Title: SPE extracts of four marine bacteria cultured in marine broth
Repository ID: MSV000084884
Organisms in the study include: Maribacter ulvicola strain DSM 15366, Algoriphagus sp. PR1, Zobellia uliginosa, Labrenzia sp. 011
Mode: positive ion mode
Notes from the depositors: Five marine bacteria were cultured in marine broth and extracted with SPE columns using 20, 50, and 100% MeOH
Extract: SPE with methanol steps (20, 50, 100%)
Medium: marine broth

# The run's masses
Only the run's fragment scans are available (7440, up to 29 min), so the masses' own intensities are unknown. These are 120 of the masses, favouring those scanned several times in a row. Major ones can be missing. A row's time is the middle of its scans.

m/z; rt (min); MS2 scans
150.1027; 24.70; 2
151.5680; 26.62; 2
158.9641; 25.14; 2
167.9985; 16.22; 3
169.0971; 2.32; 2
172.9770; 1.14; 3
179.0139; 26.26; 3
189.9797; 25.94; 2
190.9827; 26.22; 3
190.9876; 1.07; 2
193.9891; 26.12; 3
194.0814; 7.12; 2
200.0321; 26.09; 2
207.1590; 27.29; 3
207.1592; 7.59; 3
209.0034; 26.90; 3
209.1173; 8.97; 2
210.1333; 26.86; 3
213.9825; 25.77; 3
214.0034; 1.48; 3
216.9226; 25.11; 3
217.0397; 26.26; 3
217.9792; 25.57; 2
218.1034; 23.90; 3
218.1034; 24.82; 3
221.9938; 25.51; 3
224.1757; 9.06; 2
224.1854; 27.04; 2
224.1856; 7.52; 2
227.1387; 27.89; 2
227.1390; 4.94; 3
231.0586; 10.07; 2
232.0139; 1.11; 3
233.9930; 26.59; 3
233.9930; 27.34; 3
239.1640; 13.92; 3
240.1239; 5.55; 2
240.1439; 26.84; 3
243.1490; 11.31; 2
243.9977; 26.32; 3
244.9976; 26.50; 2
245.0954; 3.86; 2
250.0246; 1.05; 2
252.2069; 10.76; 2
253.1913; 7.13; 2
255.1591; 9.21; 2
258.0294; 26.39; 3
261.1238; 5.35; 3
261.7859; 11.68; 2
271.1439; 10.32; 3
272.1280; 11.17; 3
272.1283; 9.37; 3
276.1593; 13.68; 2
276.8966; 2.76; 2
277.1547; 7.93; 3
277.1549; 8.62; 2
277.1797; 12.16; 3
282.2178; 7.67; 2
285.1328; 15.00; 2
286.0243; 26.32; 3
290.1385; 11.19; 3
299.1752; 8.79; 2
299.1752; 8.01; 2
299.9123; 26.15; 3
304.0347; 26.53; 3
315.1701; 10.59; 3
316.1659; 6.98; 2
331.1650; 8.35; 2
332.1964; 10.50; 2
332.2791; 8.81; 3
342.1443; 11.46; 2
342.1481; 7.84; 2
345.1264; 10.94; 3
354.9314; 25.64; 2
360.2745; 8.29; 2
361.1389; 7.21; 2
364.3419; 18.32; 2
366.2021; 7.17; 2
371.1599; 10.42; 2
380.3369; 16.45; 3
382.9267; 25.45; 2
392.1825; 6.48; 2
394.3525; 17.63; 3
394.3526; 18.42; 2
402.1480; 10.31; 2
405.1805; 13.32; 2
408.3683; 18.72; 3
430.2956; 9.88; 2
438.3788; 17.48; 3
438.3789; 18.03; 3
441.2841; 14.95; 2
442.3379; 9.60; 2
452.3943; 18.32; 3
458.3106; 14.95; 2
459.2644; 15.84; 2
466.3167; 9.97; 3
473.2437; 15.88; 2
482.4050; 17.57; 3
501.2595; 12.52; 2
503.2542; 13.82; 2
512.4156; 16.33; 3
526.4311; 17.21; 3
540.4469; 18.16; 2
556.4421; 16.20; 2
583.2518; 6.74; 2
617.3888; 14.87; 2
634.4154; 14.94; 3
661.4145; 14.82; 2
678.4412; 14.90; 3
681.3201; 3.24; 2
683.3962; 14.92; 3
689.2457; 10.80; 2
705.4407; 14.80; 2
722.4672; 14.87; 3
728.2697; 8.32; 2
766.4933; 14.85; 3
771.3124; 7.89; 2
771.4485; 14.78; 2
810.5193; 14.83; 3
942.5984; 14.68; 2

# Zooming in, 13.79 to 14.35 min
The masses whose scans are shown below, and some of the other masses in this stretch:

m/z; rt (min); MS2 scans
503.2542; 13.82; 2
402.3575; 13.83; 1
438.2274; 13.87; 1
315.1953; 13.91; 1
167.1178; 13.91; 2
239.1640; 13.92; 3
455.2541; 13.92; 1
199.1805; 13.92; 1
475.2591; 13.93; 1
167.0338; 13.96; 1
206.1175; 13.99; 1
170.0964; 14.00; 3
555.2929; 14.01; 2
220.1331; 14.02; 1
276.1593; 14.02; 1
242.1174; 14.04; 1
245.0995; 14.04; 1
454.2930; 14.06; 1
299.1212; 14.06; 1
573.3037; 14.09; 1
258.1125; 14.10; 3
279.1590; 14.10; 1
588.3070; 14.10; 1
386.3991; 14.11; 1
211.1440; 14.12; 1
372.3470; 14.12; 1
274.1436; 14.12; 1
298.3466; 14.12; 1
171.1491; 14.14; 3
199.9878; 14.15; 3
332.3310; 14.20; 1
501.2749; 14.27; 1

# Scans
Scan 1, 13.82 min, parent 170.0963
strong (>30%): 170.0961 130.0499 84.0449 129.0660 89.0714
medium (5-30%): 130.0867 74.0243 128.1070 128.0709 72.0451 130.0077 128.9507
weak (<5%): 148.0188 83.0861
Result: Ion formula probably C12H12N+. Some main peaks are unassigned, so the spectrum may be mixed.

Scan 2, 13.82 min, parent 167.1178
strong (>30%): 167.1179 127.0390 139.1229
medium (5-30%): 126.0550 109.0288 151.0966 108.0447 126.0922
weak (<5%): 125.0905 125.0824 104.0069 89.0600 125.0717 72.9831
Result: Ion formula probably C9H15N2O+. This spectrum alone may not be enough to confirm it.

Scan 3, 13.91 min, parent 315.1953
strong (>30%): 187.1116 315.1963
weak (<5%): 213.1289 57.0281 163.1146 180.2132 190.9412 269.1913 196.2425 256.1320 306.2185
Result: Candidate ion formulas, none certain: C20H27O3+ 0.85.

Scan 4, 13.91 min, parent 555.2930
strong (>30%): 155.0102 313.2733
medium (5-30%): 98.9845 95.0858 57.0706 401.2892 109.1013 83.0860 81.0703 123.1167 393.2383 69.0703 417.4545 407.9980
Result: Likely the lipid LPI 16:0 (C25H49O12P, [M+H-H2O]+). (p = 0.81).
Peak formulas, by exact mass: 401.2892 C22H41O6+ | 393.2383 C19H38O6P+ | 313.2733 C19H37O3+ | 155.0102 C3H8O5P+ | 123.1167 C9H15+ | 109.1013 C8H13+ | 98.9845 H4O4P+ | 95.0858 C7H11+ | 83.0860 C6H11+ | 81.0703 C6H9+ | 69.0703 C5H9+ | 57.0706 C4H9+

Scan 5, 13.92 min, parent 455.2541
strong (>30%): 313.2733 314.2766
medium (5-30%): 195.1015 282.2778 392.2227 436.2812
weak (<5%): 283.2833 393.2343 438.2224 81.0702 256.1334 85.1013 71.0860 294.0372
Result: Ion formula probably C26H35N2O5+. This ion alone may not settle the call. Some main peaks are unassigned, so the spectrum may be mixed.

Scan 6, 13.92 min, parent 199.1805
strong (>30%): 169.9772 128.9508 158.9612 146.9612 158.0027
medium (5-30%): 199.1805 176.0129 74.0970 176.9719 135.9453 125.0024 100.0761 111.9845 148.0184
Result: Ion formula probably C11H23N2O+. This spectrum alone may not be enough to confirm it. Some main peaks are unassigned, so the spectrum may be mixed.

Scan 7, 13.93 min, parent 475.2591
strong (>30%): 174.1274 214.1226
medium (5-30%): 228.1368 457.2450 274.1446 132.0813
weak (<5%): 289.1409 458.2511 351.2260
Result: Low-mass fragments fit 174.1274 C12H16N+, 132.0813 C9H10N+.

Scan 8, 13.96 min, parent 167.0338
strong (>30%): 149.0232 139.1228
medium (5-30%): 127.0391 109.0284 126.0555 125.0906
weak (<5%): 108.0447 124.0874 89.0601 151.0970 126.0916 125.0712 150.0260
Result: C8H7O4+; most likely C8H6O4 as [M+H]+. No structure assigned. (p = 0.91).
Peak formulas, by exact mass: 149.0232 C8H5O3+ (H2O lost) | 109.0284 C6H5O2+ (C2H2O2 lost)
Possible structures for C8H6O4 [M+H]+ (probability): 2-methyl-5-oxo-3-(2-oxoethenyl)penta-2,4-dienoic acid, CC(C(=O)O)=C(C=C=O)C=C=O: 0.06 | Terephthalic acid, O=C(O)c1ccc(C(=O)O)cc1: 0.04 | other: 0.90

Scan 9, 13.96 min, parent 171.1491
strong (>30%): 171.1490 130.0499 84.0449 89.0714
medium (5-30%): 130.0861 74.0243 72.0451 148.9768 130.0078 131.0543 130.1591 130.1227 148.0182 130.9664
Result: Ion formula probably C9H19N2O+. This spectrum alone may not be enough to confirm it.

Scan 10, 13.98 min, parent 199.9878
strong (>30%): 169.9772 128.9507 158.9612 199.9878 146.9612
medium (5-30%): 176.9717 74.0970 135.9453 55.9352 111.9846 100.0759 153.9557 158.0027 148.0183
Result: Probably not a sample metabolite as such: iron adduct ion, FeC5H8N2O3+. (p = 0.93)

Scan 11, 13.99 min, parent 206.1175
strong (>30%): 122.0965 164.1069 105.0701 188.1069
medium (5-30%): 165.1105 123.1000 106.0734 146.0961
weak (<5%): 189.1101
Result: C12H16NO2+; most likely C12H15NO2 as [M+H]+. No structure assigned. (p = 0.99).
Peak formulas, by exact mass: 188.1069 C12H14NO+ (H2O lost) | 164.1069 C10H14NO+ (C2H2O lost) | 146.0961 C10H12N+ (C2H4O2 lost) | 122.0965 C8H12N+ (C4H4O2 lost) | 105.0701 C8H9+

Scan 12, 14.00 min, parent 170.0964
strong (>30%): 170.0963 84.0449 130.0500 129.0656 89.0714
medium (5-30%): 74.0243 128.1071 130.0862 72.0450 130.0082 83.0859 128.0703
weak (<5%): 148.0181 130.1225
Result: Ion formula probably C12H12N+. Some main peaks are unassigned, so the spectrum may be mixed.

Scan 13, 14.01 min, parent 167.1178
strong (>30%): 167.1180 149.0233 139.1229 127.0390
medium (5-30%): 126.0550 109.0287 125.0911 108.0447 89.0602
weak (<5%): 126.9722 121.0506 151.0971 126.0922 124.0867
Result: Ion formula probably C9H15N2O+. This spectrum alone may not be enough to confirm it. Some main peaks are unassigned, so the spectrum may be mixed.

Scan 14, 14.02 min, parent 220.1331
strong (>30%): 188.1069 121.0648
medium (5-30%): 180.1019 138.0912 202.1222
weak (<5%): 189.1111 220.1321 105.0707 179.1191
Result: The ion is C13H18NO2+. (p = 0.99).
Peak formulas, by exact mass: 220.1321 C13H18NO2+ precursor | 202.1222 C13H16NO+ (H2O lost) | 188.1069 C12H14NO+ (CH4O lost) | 180.1019 C10H14NO2+ (C3H4 lost) | 138.0912 C8H12NO+ (C5H6O lost) | 121.0648 C8H9O+ (C5H9NO lost)

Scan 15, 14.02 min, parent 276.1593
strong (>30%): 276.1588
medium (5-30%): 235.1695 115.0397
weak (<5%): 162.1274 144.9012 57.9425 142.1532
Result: C16H22NO3+; most likely C16H21NO3 as [M+H]+. No structure assigned.

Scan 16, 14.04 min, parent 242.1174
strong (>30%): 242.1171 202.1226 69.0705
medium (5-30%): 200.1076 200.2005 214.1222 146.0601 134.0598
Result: Ion formula probably C15H16NO2+. (p = 0.85).
Peak formulas, by exact mass: 242.1171 C15H16NO2+ precursor | 214.1222 C14H16NO+ (CO lost) | 200.1076 C13H14NO+ (C2H2O lost) | 146.0601 C9H8NO+ (C6H8O lost) | 134.0598 C8H8NO+ | 69.0705 C5H9+

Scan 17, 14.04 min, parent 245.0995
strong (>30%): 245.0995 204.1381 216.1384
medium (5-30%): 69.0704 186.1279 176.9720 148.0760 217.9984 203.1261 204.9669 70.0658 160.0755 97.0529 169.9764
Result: Low-mass fragments fit 69.0704 C5H9+.

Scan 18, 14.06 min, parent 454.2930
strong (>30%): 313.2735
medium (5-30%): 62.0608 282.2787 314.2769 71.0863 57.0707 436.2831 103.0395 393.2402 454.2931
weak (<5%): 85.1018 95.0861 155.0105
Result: Level 3: LPE 16:0 | C21H44NO7P | [M+H]+.
Peak formulas, by exact mass: 454.2931 C21H45NO7P+ precursor | 436.2831 C21H43NO6P+ (H2O lost) | 393.2402 C19H38O6P+ (C2H7NO lost) | 313.2735 C19H37O3+ | 282.2787 C18H36NO+ | 103.0395 C4H7O3+ | 71.0863 C5H11+ | 62.0608 C2H8NO+ | 57.0707 C4H9+

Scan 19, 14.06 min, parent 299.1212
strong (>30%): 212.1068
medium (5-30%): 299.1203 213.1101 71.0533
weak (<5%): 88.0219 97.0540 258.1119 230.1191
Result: Ion formula probably C17H19N2OS+. (p = 0.68).
Peak formulas, by exact mass: 299.1203 C17H19N2OS+ precursor | 212.1068 C14H14NO+ (C3H5NS lost)
Possible structures for C17H18N2OS [M+H]+ (probability): CCCC1=C(c2ccc(C)c3ccoc23)N2CCN=C2S1: 0.14 | CCCC1=C(c2cc(C)cc3occc23)N2CCN=C2S1: 0.05 | Cc1ccc(C=Cc2ccn(CCC(N)=S)c(=O)c2)cc1: 0.04 | Cc1cccc(C=Cc2ccn(CCC(N)=S)c(=O)c2)c1: 0.04 | CCCC1=C(c2cccc3oc(C)cc23)N2CCN=C2S1: 0.04 | other: 0.69

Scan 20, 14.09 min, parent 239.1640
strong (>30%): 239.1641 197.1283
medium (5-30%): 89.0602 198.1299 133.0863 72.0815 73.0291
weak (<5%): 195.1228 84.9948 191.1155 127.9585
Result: Ion formula probably C14H23O3+. This spectrum alone may not be enough to confirm it.

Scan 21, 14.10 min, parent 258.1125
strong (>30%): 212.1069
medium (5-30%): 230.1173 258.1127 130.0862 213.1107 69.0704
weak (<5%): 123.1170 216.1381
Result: The ion is C15H16NO3+. (p = 1.00).
Peak formulas, by exact mass: 258.1127 C15H16NO3+ precursor | 230.1173 C14H16NO2+ (CO lost) | 212.1069 C14H14NO+ (CH2O2 lost) | 69.0704 C5H9+
Possible structures for C15H15NO3 [M+H]+ (probability): CC1(C)CCn2cc(C(=O)C(=O)O)c3cccc1c32: 0.04 | tolmetin, Cc1ccc(C(=O)c2ccc(CC(=O)O)n2C)cc1: 0.04 | CC1(C)CCc2cccc3c(C(=O)C(=O)O)cn1c23: 0.04 | other: 0.88

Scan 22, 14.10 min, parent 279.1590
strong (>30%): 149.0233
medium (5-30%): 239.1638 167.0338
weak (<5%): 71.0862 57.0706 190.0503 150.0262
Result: Tentatively MEHP, CCCCC(CC)COC(=O)c1ccccc1C(=O)O (C16H22O4, [M+H]+). (p = 0.66). Likely class: Benzene and substituted derivatives.
Peak formulas, by exact mass: 167.0338 C8H7O4+ | 149.0233 C8H5O3+ | 71.0862 C5H11+
Possible structures for C16H22O4 [M+H]+ (probability): MEHP, CCCCC(CC)COC(=O)c1ccccc1C(=O)O: 0.66 | Octyl hydrogen phthalate, CCCCCCCCOC(=O)c1ccccc1C(=O)O: 0.04 | other: 0.30

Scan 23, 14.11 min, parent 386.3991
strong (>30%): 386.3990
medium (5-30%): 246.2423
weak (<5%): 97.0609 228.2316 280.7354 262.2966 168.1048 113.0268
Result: Ion formula probably C24H52NO2+. (p = 0.86).
Peak formulas, by exact mass: 386.3990 C24H52NO2+ precursor | 246.2423 C14H32NO2+ | 228.2316 C14H30NO+
Possible structures for C24H52NO2 [M]+ (probability): didecyl-(2,3-dihydroxypropyl)-methylazanium, CCCCCCCCCC[N+](C)(CCCCCCCCCC)CC(O)CO: 0.19 | other: 0.81

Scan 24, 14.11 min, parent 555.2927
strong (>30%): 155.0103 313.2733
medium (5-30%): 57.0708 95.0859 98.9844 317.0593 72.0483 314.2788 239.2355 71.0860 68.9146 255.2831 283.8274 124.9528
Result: Likely the lipid LPI 16:0 (C25H49O12P, [M+H-H2O]+). (p = 0.80).
Peak formulas, by exact mass: 313.2733 C19H37O3+ | 155.0103 C3H8O5P+ | 98.9844 H4O4P+ | 95.0859 C7H11+ | 71.0860 C5H11+ | 57.0708 C4H9+

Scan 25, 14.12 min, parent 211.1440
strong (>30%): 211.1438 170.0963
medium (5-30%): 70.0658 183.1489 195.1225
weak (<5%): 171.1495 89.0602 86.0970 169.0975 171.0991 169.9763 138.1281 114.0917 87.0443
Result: The ion is C11H19N2O2+.

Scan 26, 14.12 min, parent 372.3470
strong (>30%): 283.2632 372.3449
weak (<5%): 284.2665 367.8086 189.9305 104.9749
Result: The ion is C22H46NO3+. (p = 0.99).
Peak formulas, by exact mass: 372.3449 C22H46NO3+ precursor | 283.2632 C18H35O2+ (C4H11NO lost)

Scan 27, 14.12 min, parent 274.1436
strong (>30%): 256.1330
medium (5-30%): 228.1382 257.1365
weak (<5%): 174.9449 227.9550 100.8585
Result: The ion is C16H20NO3+. (p = 1.00).
Peak formulas, by exact mass: 256.1330 C16H18NO2+ (H2O lost) | 228.1382 C15H18NO+ (CH2O2 lost)

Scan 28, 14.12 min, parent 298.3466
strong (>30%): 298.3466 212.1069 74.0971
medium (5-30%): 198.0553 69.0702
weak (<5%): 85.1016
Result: The ion is C20H44N+.

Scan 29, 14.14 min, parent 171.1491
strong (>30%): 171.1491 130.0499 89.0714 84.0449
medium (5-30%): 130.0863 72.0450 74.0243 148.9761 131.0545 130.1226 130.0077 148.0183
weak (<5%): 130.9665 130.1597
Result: Ion formula probably C9H19N2O+.

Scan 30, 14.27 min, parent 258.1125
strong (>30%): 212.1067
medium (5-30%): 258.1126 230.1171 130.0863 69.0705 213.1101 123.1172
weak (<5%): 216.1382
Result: The ion is C15H16NO3+. (p = 1.00).
Peak formulas, by exact mass: 258.1126 C15H16NO3+ precursor | 230.1171 C14H16NO2+ (CO lost) | 212.1067 C14H14NO+ (CH2O2 lost) | 69.0705 C5H9+
Possible structures for C15H15NO3 [M+H]+ (probability): CC1(C)CCn2cc(C(=O)C(=O)O)c3cccc1c32: 0.04 | tolmetin, Cc1ccc(C(=O)c2ccc(CC(=O)O)n2C)cc1: 0.04 | CC1(C)CCc2cccc3c(C(=O)C(=O)O)cn1c23: 0.04 | other: 0.88

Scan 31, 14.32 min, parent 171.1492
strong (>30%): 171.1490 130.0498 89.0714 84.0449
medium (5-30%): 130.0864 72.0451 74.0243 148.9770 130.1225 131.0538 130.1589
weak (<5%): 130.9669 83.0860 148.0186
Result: Ion formula probably C9H19N2O+. Possibly formed in the source.

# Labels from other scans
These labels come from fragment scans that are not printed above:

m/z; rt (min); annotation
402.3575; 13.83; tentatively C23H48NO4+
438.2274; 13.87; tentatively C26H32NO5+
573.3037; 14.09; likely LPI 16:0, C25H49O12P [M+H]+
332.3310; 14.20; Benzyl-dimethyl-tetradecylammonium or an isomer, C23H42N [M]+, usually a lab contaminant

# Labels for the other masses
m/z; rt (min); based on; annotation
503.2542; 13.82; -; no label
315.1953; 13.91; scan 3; no label
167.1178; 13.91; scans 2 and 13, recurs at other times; tentatively C9H15N2O+ (perhaps background, or a peak's tail)
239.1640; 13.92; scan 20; tentatively C14H23O3+
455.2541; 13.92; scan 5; tentatively C26H35N2O5+ (the spectrum may be mixed)
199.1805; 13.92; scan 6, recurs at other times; tentatively C11H23N2O+ (the spectrum may be mixed) (perhaps background, or a peak's tail)
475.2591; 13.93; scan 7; no label
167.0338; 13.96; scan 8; probably C8H6O4 [M+H]+
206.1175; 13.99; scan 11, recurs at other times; probably C12H15NO2 [M+H]+ (perhaps background, or a peak's tail)
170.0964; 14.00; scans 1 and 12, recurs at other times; tentatively C12H12N+ (the spectrum may be mixed) (perhaps background, or a peak's tail)
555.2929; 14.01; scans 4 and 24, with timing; probably [M+H-H2O]+ of the molecule that gives 573.3037 (likely LPI 16:0)
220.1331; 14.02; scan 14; C13H18NO2+
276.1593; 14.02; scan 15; probably C16H21NO3 [M+H]+
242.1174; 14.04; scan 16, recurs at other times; tentatively C15H16NO2+ (perhaps background, or a peak's tail)
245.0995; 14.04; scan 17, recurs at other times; no label (perhaps background, or a peak's tail)
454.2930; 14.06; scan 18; LPE 16:0, C21H44NO7P [M+H]+
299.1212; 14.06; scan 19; tentatively C17H19N2OS+
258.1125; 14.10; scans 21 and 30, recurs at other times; C15H16NO3+ (perhaps background, or a peak's tail)
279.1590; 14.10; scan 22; tentatively MEHP, C16H22O4 [M+H]+, usually a lab contaminant
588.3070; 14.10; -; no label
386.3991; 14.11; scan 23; tentatively C24H52NO2+
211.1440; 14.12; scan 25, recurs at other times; probably C11H19N2O2+ (perhaps background, or a peak's tail)
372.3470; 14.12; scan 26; C22H46NO3+
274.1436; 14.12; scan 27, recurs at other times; C16H20NO3+ (perhaps background, or a peak's tail)
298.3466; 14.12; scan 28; probably C20H44N+
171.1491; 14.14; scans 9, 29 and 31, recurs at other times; tentatively C9H19N2O+ (perhaps background, or a peak's tail)
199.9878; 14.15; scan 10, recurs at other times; probably an iron adduct ion (perhaps background, or a peak's tail)
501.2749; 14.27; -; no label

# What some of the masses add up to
- At 14.09 min, 2 masses probably come from one molecule, likely LPI 16:0 (C25H49O12P): 573.3037 [M+H]+ and 555.2929 [M+H-H2O]+.